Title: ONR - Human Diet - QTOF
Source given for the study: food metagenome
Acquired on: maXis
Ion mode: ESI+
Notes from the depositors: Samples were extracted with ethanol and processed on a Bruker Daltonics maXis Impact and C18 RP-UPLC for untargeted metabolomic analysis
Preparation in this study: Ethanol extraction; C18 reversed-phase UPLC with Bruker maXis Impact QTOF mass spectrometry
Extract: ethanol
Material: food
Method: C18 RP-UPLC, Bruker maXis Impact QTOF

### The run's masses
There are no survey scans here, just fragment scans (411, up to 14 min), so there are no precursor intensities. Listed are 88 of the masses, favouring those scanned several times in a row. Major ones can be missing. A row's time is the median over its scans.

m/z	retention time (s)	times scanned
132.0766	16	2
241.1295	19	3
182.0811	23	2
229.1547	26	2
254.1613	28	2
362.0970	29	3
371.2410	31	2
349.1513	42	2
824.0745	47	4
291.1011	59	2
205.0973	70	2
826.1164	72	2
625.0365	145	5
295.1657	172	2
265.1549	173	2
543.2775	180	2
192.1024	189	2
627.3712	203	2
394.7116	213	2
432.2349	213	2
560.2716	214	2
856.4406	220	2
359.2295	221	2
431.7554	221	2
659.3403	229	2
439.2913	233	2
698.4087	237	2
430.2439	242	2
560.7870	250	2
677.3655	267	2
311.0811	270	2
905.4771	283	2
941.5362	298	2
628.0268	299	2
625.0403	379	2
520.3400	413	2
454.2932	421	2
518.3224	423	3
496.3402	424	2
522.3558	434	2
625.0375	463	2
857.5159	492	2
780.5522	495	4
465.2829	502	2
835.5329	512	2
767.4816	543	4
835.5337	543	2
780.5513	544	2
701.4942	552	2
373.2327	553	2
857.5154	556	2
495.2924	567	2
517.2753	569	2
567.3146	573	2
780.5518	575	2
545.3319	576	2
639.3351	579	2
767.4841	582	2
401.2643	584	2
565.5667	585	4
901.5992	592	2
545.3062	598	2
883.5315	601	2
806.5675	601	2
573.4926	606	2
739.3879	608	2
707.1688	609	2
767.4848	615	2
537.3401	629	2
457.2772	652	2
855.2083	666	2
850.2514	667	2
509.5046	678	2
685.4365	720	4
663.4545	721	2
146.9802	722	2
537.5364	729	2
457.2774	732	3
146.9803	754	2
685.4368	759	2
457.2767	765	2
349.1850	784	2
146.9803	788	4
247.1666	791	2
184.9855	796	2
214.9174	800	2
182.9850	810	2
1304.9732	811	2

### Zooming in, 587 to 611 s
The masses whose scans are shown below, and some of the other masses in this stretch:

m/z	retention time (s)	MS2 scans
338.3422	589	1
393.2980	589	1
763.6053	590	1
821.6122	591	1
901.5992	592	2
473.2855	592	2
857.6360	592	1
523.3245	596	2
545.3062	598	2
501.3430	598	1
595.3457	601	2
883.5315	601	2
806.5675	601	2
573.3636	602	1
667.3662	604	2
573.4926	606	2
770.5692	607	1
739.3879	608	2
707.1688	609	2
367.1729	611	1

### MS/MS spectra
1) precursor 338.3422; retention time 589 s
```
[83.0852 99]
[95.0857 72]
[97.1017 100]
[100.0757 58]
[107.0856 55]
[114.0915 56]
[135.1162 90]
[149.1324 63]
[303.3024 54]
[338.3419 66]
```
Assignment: Ion C22H44NO+, likely [M+H]+ of C22H43NO; structure open.
Peaks:
m/z 338.3419 C22H44NO+ (precursor)
m/z 149.1324 C11H17+
m/z 135.1162 C10H15+
m/z 114.0915 C6H12NO+
m/z 107.0856 C8H11+
m/z 100.0757 C5H10NO+
m/z 97.1017 C7H13+
m/z 95.0857 C7H11+
m/z 83.0852 C6H11+

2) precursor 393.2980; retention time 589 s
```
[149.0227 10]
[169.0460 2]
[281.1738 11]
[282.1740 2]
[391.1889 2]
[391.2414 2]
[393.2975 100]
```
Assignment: Ion formula probably C22H42NaO4+. This scan alone may not settle the call.

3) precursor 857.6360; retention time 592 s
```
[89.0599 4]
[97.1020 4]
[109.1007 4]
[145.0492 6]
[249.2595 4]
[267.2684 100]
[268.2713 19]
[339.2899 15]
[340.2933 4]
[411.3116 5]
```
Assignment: Ion formula probably C48H89O12+.
Peaks:
m/z 411.3116 C24H43O5+
m/z 339.2899 C21H39O3+
m/z 267.2684 C18H35O+
m/z 145.0492 C6H9O4+
m/z 109.1007 C8H13+

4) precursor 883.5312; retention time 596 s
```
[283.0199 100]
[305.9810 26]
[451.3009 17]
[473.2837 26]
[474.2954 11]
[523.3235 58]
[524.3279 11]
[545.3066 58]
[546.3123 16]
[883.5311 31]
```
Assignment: Probably PI 36:3, C45H81O13P, as [M+Na]+.
Peaks:
m/z 883.5311 C45H81NaO13P+ (precursor)
m/z 523.3235 C27H48NaO8+

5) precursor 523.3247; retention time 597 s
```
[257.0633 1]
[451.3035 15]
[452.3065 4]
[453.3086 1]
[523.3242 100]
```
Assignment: Ion C27H48NaO8+, likely [M+Na]+ of C27H48O8; structure open.
Peaks:
m/z 523.3242 C27H48NaO8+ (precursor)
m/z 257.0633 C9H14NaO7+

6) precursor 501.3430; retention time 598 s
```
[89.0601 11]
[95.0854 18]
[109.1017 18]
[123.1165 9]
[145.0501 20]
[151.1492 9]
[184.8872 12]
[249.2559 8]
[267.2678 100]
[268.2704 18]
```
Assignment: Elutes with scan 5, and together they fit one molecule, C27H48O8, as [M+Na]+ there and [M+H]+ here. The ion is then C27H49O8+.
Peaks:
m/z 267.2678 C18H35O+
m/z 145.0501 C6H9O4+
m/z 123.1165 C9H15+
m/z 109.1017 C8H13+
m/z 95.0854 C7H11+
Ranked candidates for C27H48O8 [M+H]+:
0.13 CC(C)CCCCCCCCCCCCCCC(=O)OC(C)C(=O)OC(C)C(=O)OC(C)C(=O)O
0.12 CCCCCCCCCCCCCCCCCC(=O)OC(C)C(=O)OC(C)C(=O)OC(C)C(=O)O
0.75 none of these

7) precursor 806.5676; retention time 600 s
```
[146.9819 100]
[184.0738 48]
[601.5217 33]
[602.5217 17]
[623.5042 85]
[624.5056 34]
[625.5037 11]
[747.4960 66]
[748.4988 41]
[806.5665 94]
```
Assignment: Ion formula probably C44H82NNaO8P+. Class: Glycerophospholipids.
Peaks:
m/z 806.5665 C44H82NNaO8P+ (precursor)
m/z 748.4988 C41H74NaO8P+•
m/z 747.4960 C41H73NaO8P+ loss of C3H9N
m/z 623.5042 C41H67O4+
m/z 146.9819 C2H5NaO4P+

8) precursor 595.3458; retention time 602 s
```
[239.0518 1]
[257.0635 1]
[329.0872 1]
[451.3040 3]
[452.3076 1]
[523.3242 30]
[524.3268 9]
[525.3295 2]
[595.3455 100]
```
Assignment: Ion C30H52NaO10+, likely [M+Na]+ of C30H52O10; structure open.
Ranked candidates for C30H52O10 [M+Na]+:
0.23 CC(C)CCCCCCCCCCCCCCC(=O)OC(C)C(=O)OC(C)C(=O)OC(C)C(=O)OC(C)C(=O)O
0.15 CCCCCCCCCCCCCCCCCC(=O)OC(C)C(=O)OC(C)C(=O)OC(C)C(=O)OC(C)C(=O)O
0.62 none of these

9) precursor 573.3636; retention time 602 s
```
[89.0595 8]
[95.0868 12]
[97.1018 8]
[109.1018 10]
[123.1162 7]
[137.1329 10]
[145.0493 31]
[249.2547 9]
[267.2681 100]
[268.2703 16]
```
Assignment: Comes out with scan 8, and the two masses fit one molecule, C30H52O10, as [M+Na]+ there and [M+H]+ here. Tentatively CC(C)CCCCCCCCCCCCCCC(=O)OC(C)C(=O)OC(C)C(=O)OC(C)C(=O)OC(C)C(=O)O or a related isomer (C30H52O10, [M+H]+).
Peaks:
m/z 267.2681 C18H35O+
m/z 145.0493 C6H9O4+
m/z 137.1329 C10H17+
m/z 123.1162 C9H15+
m/z 109.1018 C8H13+
m/z 97.1018 C7H13+
m/z 89.0595 C4H9O2+
Ranked candidates for C30H52O10 [M+H]+:
0.27 CC(C)CCCCCCCCCCCCCCC(=O)OC(C)C(=O)OC(C)C(=O)OC(C)C(=O)OC(C)C(=O)O
0.19 CCCCCCCCCCCCCCCCCC(=O)OC(C)C(=O)OC(C)C(=O)OC(C)C(=O)OC(C)C(=O)O
0.54 none of these

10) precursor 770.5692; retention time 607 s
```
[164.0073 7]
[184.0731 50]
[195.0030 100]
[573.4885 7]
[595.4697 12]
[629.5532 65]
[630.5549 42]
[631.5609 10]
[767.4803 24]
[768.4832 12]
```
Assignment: The ion is C43H81NO8P+.

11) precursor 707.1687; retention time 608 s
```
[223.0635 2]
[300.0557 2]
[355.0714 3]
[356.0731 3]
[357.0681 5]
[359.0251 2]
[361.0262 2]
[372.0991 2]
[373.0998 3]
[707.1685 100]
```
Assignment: Likely siloxane background ion.

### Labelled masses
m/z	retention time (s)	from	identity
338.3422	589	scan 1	probably C22H43NO [M+H]+
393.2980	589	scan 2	tentatively C22H42NaO4+
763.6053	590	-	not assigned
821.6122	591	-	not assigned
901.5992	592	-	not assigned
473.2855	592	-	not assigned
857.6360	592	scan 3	tentatively C48H89O12+
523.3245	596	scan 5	probably C27H48O8 [M+Na]+
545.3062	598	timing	probably [M+2Na-H]+ of the molecule that gives 523.3245 (C27H48O8)
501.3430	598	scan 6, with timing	probably [M+H]+ of the molecule that gives 523.3245 (C27H48O8)
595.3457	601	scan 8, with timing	probably [M+Na]+ of the molecule that gives 573.3636 (C30H52O10)
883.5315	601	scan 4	likely PI 36:3, C45H81O13P [M+Na]+
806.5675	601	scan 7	tentatively C44H82NNaO8P+
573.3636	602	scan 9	tentatively CC(C)CCCCCCCCCCCCCCC(=O)OC(C)C(=O)OC(C)C(=O)OC(C)C(=O)OC(C)C(=O)O or an isomer, C30H52O10 [M+H]+
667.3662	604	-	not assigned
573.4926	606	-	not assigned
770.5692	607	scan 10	probably C43H81NO8P+
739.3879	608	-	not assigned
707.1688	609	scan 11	probably a siloxane background ion
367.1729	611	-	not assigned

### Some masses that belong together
- At 596 s, 3 masses probably come from one molecule, C27H48O8: 523.3245 [M+Na]+, 501.3430 [M+H]+ and 545.3062 [M+2Na-H]+.
- At 602 s, 2 masses probably come from one molecule, tentatively CC(C)CCCCCCCCCCCCCCC(=O)OC(C)C(=O)OC(C)C(=O)OC(C)C(=O)OC(C)C(=O)O or an isomer (C30H52O10): 573.3636 [M+H]+ and 595.3457 [M+Na]+.